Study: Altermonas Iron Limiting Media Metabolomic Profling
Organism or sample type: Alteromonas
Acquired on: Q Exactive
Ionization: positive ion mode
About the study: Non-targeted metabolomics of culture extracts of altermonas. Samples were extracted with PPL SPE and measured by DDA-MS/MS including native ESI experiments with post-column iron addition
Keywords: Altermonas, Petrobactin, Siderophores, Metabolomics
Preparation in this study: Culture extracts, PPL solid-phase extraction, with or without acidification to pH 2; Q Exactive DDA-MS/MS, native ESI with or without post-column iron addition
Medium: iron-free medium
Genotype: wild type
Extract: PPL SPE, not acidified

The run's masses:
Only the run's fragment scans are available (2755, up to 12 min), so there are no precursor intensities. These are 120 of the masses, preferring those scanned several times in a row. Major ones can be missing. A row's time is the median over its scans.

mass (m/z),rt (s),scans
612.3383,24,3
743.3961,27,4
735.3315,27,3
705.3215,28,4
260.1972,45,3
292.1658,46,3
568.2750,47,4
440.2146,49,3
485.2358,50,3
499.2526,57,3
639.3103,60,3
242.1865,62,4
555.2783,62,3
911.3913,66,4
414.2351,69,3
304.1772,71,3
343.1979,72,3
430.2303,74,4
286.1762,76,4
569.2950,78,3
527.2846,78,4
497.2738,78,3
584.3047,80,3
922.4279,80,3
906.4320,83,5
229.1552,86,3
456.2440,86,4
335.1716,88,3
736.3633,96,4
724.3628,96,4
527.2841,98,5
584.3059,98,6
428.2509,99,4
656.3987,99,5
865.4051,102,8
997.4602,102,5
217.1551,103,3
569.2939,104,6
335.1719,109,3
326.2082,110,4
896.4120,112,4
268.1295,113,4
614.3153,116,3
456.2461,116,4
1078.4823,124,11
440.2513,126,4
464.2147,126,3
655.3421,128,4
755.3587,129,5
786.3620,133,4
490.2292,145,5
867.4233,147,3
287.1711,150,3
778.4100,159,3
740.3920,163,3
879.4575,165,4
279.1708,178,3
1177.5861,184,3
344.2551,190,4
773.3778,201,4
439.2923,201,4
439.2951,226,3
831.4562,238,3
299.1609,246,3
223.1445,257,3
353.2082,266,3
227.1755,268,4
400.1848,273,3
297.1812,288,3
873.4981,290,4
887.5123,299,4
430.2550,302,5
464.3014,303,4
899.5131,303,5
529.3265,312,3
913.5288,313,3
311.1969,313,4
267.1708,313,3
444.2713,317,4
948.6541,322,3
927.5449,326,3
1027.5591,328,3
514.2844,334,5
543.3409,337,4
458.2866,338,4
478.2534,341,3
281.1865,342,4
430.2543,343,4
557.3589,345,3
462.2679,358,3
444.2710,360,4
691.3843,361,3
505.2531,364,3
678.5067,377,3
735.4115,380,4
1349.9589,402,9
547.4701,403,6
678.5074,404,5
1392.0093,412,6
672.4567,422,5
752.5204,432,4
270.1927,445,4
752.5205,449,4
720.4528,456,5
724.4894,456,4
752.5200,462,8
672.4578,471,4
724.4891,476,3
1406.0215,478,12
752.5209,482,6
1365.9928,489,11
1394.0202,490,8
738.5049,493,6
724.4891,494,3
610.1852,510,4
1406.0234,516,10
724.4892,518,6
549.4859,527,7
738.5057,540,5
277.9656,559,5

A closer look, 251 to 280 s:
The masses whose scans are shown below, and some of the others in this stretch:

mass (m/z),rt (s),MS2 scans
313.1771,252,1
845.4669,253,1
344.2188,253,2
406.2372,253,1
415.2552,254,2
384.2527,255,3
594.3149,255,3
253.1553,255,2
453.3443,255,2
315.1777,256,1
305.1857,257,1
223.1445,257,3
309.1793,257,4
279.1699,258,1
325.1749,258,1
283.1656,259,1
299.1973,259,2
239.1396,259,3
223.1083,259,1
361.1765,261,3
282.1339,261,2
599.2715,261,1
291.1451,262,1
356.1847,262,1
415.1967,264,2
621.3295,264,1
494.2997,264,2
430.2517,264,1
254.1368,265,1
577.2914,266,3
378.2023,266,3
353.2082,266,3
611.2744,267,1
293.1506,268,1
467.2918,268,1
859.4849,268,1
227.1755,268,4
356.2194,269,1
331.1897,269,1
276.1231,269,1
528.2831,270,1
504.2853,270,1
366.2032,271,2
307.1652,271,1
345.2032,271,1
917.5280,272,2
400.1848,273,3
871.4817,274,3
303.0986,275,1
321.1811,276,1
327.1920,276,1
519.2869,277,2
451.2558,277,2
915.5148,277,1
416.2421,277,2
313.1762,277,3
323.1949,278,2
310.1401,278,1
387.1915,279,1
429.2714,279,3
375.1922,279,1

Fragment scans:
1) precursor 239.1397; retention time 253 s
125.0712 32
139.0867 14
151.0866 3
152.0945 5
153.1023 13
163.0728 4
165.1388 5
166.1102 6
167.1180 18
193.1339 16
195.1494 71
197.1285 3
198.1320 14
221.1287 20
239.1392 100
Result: Tentative composition C12H19N2O3+. Confidence 0.68.
Fragment ions: 125.0712: C6H9N2O+; 139.0867: C7H11N2O+; 151.0866: C8H11N2O+ (loss of C4H8O2); 153.1023: C8H13N2O+ (loss of C4H6O2); 165.1388: C10H17N2+ (loss of C2H2O3); 167.1180: C9H15N2O+ (loss of C3H4O2); 193.1339: C11H17N2O+ (loss of CH2O2); 195.1494: C11H19N2O+ (loss of CO2); 197.1285: C10H17N2O2+ (loss of C2H2O); 221.1287: C12H17N2O2+ (loss of H2O); 239.1392: C12H19N2O3+ (precursor)

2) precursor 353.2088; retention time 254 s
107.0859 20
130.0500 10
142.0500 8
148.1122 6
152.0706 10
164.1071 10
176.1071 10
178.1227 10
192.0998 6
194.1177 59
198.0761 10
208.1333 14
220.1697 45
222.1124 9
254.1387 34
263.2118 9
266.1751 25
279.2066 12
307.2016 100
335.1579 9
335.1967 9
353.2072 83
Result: C18H29N2O5+; most likely C18H28N2O5 as [M+H]+. No structure assigned. Confidence 0.92. Class: Carboxylic acids and derivatives.
Fragment ions: 107.0859: C8H11+; 130.0500: C5H8NO3+; 142.0500: C6H8NO3+; 148.1122: C10H14N+; 152.0706: C8H10NO2+; 164.1071: C10H14NO+; 176.1071: C11H14NO+; 178.1227: C11H16NO+; 194.1177: C11H16NO2+; 198.0761: C9H12NO4+; 208.1333: C12H18NO2+; 220.1697: C14H22NO+; 222.1124: C12H16NO3+; 254.1387: C13H20NO4+ (loss of C5H9NO); 263.2118: C16H27N2O+ (loss of C2H2O4); 266.1751: C15H24NO3+ (loss of C3H5NO2); 279.2066: C16H27N2O2+ (loss of C2H2O3); 307.2016: C17H27N2O3+ (loss of CH2O2); 335.1967: C18H27N2O4+ (loss of H2O); 353.2072: C18H29N2O5+ (precursor)

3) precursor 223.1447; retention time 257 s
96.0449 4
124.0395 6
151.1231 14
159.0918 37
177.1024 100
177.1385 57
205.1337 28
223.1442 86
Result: Ion formula C12H19N2O2+; adduct and structure open. Confidence 1.00.
Fragment ions: 96.0449: C5H6NO+; 124.0395: C6H6NO2+ (loss of C6H13N); 151.1231: C9H15N2+ (loss of C3H4O2); 159.0918: C10H11N2+; 177.1024: C10H13N2O+ (loss of C2H6O); 177.1385: C11H17N2+ (loss of CH2O2); 205.1337: C12H17N2O+ (loss of H2O); 223.1442: C12H19N2O2+ (precursor)

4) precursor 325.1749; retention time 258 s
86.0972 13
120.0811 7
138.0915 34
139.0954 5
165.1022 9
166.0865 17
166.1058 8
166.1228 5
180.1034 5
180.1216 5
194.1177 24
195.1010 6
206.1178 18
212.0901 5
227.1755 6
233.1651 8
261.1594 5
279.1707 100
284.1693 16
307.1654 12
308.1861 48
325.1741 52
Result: Mass differences fit H2O to 307.1654, CH2O2 to 279.1707. Fragments with one fitting formula: 166.1228 C10H16NO+, 138.0915 C8H12NO+, 120.0811 C8H10N+, 86.0972 C5H12N+. No formula scored well. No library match.

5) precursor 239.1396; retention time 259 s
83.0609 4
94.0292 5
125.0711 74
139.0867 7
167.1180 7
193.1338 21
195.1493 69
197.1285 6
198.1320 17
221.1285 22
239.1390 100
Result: Tentative composition C12H19N2O3+. Confidence 0.68.
Fragment ions: 83.0609: C4H7N2+; 94.0292: C5H4NO+; 125.0711: C6H9N2O+; 139.0867: C7H11N2O+; 167.1180: C9H15N2O+ (loss of C3H4O2); 193.1338: C11H17N2O+ (loss of CH2O2); 195.1493: C11H19N2O+ (loss of CO2); 197.1285: C10H17N2O2+ (loss of C2H2O); 221.1285: C12H17N2O2+ (loss of H2O); 239.1390: C12H19N2O3+ (precursor)

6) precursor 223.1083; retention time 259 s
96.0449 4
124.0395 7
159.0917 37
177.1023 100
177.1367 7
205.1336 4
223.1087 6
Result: Ion formula C11H15N2O3+; adduct and structure open. Confidence 0.99. Class: Carboxylic acids and derivatives.
Fragment ions: 96.0449: C5H6NO+; 124.0395: C6H6NO2+ (loss of C5H9NO); 159.0917: C10H11N2+ (loss of CH2O2 + H2O); 177.1023: C10H13N2O+ (loss of CH2O2); 223.1087: C11H15N2O3+ (precursor)

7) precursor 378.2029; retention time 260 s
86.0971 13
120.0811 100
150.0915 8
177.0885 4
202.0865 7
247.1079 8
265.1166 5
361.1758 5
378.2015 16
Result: C19H28N3O5+; most likely C19H27N3O5 as [M+H]+. No structure assigned. Confidence 0.91.
Fragment ions: 86.0971: C5H12N+; 120.0811: C8H10N+; 150.0915: C9H12NO+; 202.0865: C12H12NO2+; 247.1079: C13H15N2O3+; 361.1758: C19H25N2O5+ (loss of NH3); 378.2015: C19H28N3O5+ (precursor)

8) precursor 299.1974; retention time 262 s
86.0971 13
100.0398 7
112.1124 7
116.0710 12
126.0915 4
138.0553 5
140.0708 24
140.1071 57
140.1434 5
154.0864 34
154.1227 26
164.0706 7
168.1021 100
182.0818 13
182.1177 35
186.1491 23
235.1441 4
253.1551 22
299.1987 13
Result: Ion formula C15H27N2O4+; adduct and structure open. Confidence 0.98. Class: Carboxylic acids and derivatives.
Fragment ions: 86.0971: C5H12N+; 100.0398: C4H6NO2+; 112.1124: C7H14N+; 116.0710: C5H10NO2+; 126.0915: C7H12NO+; 138.0553: C7H8NO2+; 140.0708: C7H10NO2+; 140.1071: C8H14NO+; 140.1434: C9H18N+; 154.0864: C8H12NO2+; 154.1227: C9H16NO+; 164.0706: C9H10NO2+; 168.1021: C9H14NO2+; 182.0818: C9H12NO3+; 182.1177: C10H16NO2+; 186.1491: C10H20NO2+; 235.1441: C13H19N2O2+; 253.1551: C13H21N2O3+ (loss of C2H6O); 299.1987: C15H27N2O4+ (precursor)

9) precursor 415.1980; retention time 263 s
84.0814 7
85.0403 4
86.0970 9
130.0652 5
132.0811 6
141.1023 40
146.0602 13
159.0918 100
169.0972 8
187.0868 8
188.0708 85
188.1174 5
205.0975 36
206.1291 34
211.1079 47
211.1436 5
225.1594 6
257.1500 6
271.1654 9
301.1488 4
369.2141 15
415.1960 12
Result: C21H27N4O5+; most likely C21H26N4O5 as [M+H]+. No structure assigned. Confidence 0.92.
Structure candidates for C21H26N4O5 [M+H]+, most likely first: CC(C)CC1NC(=O)C(CC(=O)NC(Cc2c[nH]c3ccccc23)C(=O)O)NC1=O (in silico) 13%; other 87%
Fragment ions: 84.0814: C5H10N+; 85.0403: C3H5N2O+; 86.0970: C5H12N+; 130.0652: C9H8N+; 132.0811: C9H10N+; 141.1023: C7H13N2O+; 146.0602: C9H8NO+; 159.0918: C10H11N2+; 169.0972: C8H13N2O2+; 187.0868: C11H11N2O+; 188.0708: C11H10NO2+; 205.0975: C11H13N2O2+; 206.1291: C11H16N3O+; 211.1079: C10H15N2O3+; 211.1436: C11H19N2O2+; 225.1594: C12H21N2O2+; 257.1500: C12H21N2O4+; 271.1654: C13H23N2O4+; 415.1960: C21H27N4O5+ (precursor)

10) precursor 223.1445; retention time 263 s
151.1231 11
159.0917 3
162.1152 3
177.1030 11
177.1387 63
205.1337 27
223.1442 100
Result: Ion formula C12H19N2O2+; adduct and structure open. Confidence 1.00.
Fragment ions: 151.1231: C9H15N2+ (loss of C3H4O2); 159.0917: C10H11N2+; 177.1030: C10H13N2O+ (loss of C2H6O); 177.1387: C11H17N2+ (loss of CH2O2); 205.1337: C12H17N2O+ (loss of H2O); 223.1442: C12H19N2O2+ (precursor)

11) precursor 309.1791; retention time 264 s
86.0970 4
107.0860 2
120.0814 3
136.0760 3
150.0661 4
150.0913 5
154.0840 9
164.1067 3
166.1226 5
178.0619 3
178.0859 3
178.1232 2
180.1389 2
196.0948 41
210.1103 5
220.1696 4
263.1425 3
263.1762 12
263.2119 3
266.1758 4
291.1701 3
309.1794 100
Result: C14H26N2NaO4+; most likely C14H26N2O4 as [M+Na]+. No structure assigned. Confidence 0.90. Class: Carboxylic acids and derivatives.
Fragment ions: 86.0970: C5H12N+; 107.0860: C8H11+; 120.0814: C8H10N+; 136.0760: C8H10NO+; 150.0913: C9H12NO+; 154.0840: C6H13NNaO2+; 164.1067: C10H14NO+; 166.1226: C10H16NO+; 178.1232: C11H16NO+; 180.1389: C11H18NO+; 196.0948: C8H15NNaO3+; 210.1103: C9H17NNaO3+ (loss of C5H9NO); 220.1696: C14H22NO+; 309.1794: C14H26N2NaO4+ (precursor)

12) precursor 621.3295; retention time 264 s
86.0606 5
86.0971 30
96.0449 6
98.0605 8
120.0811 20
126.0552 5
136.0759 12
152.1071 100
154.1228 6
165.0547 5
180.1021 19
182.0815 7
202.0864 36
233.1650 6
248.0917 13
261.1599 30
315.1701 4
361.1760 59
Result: Tentative composition C34H45N4O7+. This spectrum alone may not be enough to confirm it. Confidence 0.60.
Fragment ions: 86.0606: C4H8NO+; 86.0971: C5H12N+; 96.0449: C5H6NO+; 98.0605: C5H8NO+; 120.0811: C8H10N+; 126.0552: C6H8NO2+; 136.0759: C8H10NO+; 152.1071: C9H14NO+; 154.1228: C9H16NO+; 165.0547: C9H9O3+; 180.1021: C10H14NO2+; 182.0815: C9H12NO3+; 202.0864: C12H12NO2+; 233.1650: C14H21N2O+; 248.0917: C13H14NO4+; 261.1599: C15H21N2O2+; 315.1701: C18H23N2O3+; 361.1760: C19H25N2O5+

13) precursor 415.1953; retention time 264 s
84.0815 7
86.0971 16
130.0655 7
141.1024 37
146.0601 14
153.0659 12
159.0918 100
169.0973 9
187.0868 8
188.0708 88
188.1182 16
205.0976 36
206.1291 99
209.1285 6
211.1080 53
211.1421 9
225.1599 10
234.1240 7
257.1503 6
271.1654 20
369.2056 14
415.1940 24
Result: Fragments with one fitting formula: 169.0973 C8H13N2O2+, 159.0918 C10H11N2+, 153.0659 C7H9N2O2+, 141.1024 C7H13N2O+, 130.0655 C9H8N+, 86.0971 C5H12N+, 84.0815 C5H10N+. Tentative formulas, best first: C19H28N4NaO5+ 0.18. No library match.

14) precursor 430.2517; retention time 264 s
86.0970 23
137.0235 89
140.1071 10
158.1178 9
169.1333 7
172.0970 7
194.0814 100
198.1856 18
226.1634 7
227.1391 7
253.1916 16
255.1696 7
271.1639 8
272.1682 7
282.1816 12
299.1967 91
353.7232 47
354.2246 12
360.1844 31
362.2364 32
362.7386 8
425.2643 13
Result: Fragments with one fitting formula: 172.0970 C8H14NO3+, 158.1178 C8H16NO2+, 140.1071 C8H14NO+, 86.0970 C5H12N+. No formula scored well. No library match.

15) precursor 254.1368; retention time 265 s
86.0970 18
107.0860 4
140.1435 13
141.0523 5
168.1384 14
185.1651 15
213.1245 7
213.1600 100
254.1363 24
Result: Tentative composition C11H21NNaO4+. Some main peaks are unassigned, so the spectrum may be mixed.

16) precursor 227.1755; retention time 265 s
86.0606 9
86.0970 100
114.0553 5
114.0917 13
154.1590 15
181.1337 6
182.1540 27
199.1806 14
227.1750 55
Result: Ion formula C12H23N2O2+; adduct and structure open. Confidence 1.00. Class: Carboxylic acids and derivatives.
Fragment ions: 86.0606: C4H8NO+; 86.0970: C5H12N+; 114.0553: C5H8NO2+; 114.0917: C6H12NO+; 154.1590: C10H20N+ (loss of C2H3NO2); 181.1337: C10H17N2O+ (loss of C2H6O); 182.1540: C11H20NO+ (loss of CH3NO); 199.1806: C11H23N2O+ (loss of CO); 227.1750: C12H23N2O2+ (precursor)

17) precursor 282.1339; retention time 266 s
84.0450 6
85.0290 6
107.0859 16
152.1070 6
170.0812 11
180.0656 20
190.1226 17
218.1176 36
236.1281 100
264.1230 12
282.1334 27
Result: C14H20NO5+; most likely C14H19NO5 as [M+H]+. No structure assigned. Confidence 0.76. Class: Carboxylic acids and derivatives.
Fragment ions: 84.0450: C4H6NO+; 85.0290: C4H5O2+; 107.0859: C8H11+; 152.1070: C9H14NO+; 170.0812: C8H12NO3+; 180.0656: C9H10NO3+; 190.1226: C12H16NO+ (loss of C2H4O4); 218.1176: C13H16NO2+ (loss of CH2O2 + H2O); 236.1281: C13H18NO3+ (loss of CH2O2); 264.1230: C14H18NO4+ (loss of H2O); 282.1334: C14H20NO5+ (precursor)

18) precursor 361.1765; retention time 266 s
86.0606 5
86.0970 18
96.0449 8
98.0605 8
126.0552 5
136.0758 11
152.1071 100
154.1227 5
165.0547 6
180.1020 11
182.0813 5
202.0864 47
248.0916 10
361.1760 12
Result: Ion formula C19H25N2O5+; adduct and structure open. Confidence 0.96.
Fragment ions: 86.0606: C4H8NO+; 86.0970: C5H12N+; 96.0449: C5H6NO+; 98.0605: C5H8NO+; 126.0552: C6H8NO2+; 136.0758: C8H10NO+; 152.1071: C9H14NO+; 154.1227: C9H16NO+; 165.0547: C9H9O3+; 180.1020: C10H14NO2+; 182.0813: C9H12NO3+; 202.0864: C12H12NO2+; 248.0916: C13H14NO4+; 361.1760: C19H25N2O5+ (precursor)

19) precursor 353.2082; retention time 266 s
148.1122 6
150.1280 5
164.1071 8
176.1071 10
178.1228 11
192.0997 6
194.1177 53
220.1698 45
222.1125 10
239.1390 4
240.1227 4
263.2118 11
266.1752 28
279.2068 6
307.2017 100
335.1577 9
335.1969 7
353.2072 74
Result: C18H29N2O5+; most likely C18H28N2O5 as [M+H]+. No structure assigned. Confidence 0.93. Class: Carboxylic acids and derivatives.
Fragment ions: 148.1122: C10H14N+; 150.1280: C10H16N+; 164.1071: C10H14NO+; 176.1071: C11H14NO+; 178.1228: C11H16NO+; 194.1177: C11H16NO2+; 220.1698: C14H22NO+; 222.1125: C12H16NO3+; 239.1390: C12H19N2O3+; 240.1227: C12H18NO4+; 263.2118: C16H27N2O+ (loss of C2H2O4); 266.1752: C15H24NO3+ (loss of C3H5NO2); 279.2068: C16H27N2O2+ (loss of C2H2O3); 307.2017: C17H27N2O3+ (loss of CH2O2); 335.1969: C18H27N2O4+ (loss of H2O); 353.2072: C18H29N2O5+ (precursor)

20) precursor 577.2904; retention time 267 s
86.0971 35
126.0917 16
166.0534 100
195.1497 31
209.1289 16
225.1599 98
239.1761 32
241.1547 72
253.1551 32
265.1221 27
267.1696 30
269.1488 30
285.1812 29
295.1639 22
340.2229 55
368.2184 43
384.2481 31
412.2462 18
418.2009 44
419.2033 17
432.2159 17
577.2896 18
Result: Fragments with one fitting formula: 126.0917 C7H12NO+, 86.0971 C5H12N+. No formula scored well. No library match.

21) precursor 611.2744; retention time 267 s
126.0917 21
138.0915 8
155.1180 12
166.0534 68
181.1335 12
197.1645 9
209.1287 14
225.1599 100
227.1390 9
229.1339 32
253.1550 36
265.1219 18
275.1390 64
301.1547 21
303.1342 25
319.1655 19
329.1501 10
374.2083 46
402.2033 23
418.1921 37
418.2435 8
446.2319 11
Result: Fragments with one fitting formula: 155.1180 C8H15N2O+, 138.0915 C8H12NO+, 126.0917 C7H12NO+. No formula scored well. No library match.

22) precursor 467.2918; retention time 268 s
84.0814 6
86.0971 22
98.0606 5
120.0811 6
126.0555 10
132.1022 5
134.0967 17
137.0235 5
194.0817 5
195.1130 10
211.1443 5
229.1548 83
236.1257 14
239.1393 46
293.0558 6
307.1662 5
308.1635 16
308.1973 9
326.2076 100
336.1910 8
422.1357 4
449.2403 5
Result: Fragments with one fitting formula: 134.0967 C9H12N+, 126.0555 C6H8NO2+, 120.0811 C8H10N+, 86.0971 C5H12N+, 84.0814 C5H10N+. No formula scored well. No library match.

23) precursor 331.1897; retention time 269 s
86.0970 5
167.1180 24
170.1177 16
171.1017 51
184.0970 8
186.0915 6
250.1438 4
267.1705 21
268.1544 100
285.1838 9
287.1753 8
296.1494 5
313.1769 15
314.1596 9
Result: Fragments with one fitting formula: 171.1017 C9H15O3+, 170.1177 C9H16NO2+, 167.1180 C9H15N2O+. Tentative formulas, best first: C14H28N4O3P+ 0.19. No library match.

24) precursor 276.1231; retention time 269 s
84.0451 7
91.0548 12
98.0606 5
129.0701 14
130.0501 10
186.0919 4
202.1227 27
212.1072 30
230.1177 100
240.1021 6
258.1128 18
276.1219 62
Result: Tentative composition C15H18NO4+. Confidence 0.74.
Fragment ions: 84.0451: C4H6NO+; 91.0548: C7H7+; 98.0606: C5H8NO+; 129.0701: C10H9+; 130.0501: C5H8NO3+; 186.0919: C12H12NO+ (loss of C3H6O3); 202.1227: C13H16NO+ (loss of C2H2O3); 212.1072: C14H14NO+ (loss of CH2O2 + H2O); 230.1177: C14H16NO2+ (loss of CH2O2); 240.1021: C15H14NO2+ (loss of 2 H2O); 258.1128: C15H16NO3+ (loss of H2O); 276.1219: C15H18NO4+ (precursor)

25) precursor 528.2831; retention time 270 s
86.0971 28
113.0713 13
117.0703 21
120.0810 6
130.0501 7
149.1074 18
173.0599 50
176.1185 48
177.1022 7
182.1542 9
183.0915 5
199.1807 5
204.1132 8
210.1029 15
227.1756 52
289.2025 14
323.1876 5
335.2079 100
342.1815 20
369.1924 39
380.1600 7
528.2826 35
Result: C27H38N5O6+; most likely C27H37N5O6 as [M+H]+. No structure assigned. Confidence 0.81.
Fragment ions: 86.0971: C5H12N+; 113.0713: C5H9N2O+; 117.0703: C9H9+; 120.0810: C8H10N+; 130.0501: C5H8NO3+; 149.1074: C9H13N2+; 173.0599: C11H9O2+; 176.1185: C10H14N3+; 177.1022: C10H13N2O+; 182.1542: C11H20NO+; 183.0915: C12H11N2+; 199.1807: C11H23N2O+; 204.1132: C11H14N3O+; 210.1029: C13H12N3+; 227.1756: C12H23N2O2+; 323.1876: C19H23N4O+; 335.2079: C17H27N4O3+; 342.1815: C19H24N3O3+; 369.1924: C20H25N4O3+; 380.1600: C21H22N3O4+; 528.2826: C27H38N5O6+ (precursor)

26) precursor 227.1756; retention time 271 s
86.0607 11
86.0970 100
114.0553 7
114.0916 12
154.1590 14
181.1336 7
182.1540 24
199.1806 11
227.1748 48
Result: Ion formula C12H23N2O2+; adduct and structure open. Confidence 1.00.
Fragment ions: 86.0607: C4H8NO+; 86.0970: C5H12N+; 114.0553: C5H8NO2+; 114.0916: C6H12NO+; 154.1590: C10H20N+ (loss of C2H3NO2); 181.1336: C10H17N2O+ (loss of C2H6O); 182.1540: C11H20NO+ (loss of CH3NO); 199.1806: C11H23N2O+ (loss of CO); 227.1748: C12H23N2O2+ (precursor)

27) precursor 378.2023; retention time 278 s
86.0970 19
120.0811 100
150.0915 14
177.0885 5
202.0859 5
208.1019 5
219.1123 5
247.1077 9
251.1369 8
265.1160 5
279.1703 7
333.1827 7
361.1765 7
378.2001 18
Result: C19H28N3O5+; most likely C19H27N3O5 as [M+H]+. No structure assigned. This scan alone may not settle the call. Confidence 0.89.
Fragment ions: 86.0970: C5H12N+; 120.0811: C8H10N+; 150.0915: C9H12NO+; 202.0859: C12H12NO2+; 219.1123: C12H15N2O2+; 247.1077: C13H15N2O3+; 279.1703: C15H23N2O3+ (loss of C4H5NO2); 333.1827: C18H25N2O4+ (loss of CH3NO); 361.1765: C19H25N2O5+ (loss of NH3); 378.2001: C19H28N3O5+ (precursor)

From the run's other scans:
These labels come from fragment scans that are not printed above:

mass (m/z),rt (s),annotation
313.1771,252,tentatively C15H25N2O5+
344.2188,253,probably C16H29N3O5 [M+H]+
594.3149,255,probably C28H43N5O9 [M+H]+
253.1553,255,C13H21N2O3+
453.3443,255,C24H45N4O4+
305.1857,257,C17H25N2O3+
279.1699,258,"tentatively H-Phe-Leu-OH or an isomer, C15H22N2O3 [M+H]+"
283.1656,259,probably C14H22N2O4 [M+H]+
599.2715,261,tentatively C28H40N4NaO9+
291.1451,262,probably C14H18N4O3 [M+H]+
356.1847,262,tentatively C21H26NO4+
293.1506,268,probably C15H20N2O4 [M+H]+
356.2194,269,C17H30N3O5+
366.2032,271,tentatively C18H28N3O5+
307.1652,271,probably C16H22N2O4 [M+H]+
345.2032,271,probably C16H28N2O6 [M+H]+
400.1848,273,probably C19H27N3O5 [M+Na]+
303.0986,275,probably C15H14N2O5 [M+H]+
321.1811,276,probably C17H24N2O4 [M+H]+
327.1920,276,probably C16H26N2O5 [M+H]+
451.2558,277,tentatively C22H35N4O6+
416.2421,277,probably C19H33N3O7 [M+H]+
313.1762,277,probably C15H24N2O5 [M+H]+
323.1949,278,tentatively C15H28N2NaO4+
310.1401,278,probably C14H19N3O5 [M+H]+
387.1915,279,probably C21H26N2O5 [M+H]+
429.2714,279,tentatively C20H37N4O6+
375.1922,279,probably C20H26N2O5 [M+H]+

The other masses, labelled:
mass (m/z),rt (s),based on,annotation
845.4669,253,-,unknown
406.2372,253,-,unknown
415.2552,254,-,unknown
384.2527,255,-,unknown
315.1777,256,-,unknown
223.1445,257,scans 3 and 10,C12H19N2O2+
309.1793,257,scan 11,probably C14H26N2O4 [M+Na]+
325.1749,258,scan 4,unknown
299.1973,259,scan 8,C15H27N2O4+
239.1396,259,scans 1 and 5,tentatively C12H19N2O3+
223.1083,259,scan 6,C11H15N2O3+
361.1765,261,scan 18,C19H25N2O5+
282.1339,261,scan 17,probably C14H19NO5 [M+H]+
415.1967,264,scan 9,probably C21H26N4O5 [M+H]+
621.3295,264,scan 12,tentatively C34H45N4O7+
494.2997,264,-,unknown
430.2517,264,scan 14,unknown
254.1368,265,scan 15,tentatively C11H21NNaO4+ (the spectrum may be mixed)
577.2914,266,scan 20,unknown
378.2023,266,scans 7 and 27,probably C19H27N3O5 [M+H]+
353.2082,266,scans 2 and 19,probably C18H28N2O5 [M+H]+
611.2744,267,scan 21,unknown
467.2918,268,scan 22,unknown
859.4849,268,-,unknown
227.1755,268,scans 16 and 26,C12H23N2O2+
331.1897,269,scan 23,unknown
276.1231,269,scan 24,tentatively C15H18NO4+
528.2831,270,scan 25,probably C27H37N5O6 [M+H]+
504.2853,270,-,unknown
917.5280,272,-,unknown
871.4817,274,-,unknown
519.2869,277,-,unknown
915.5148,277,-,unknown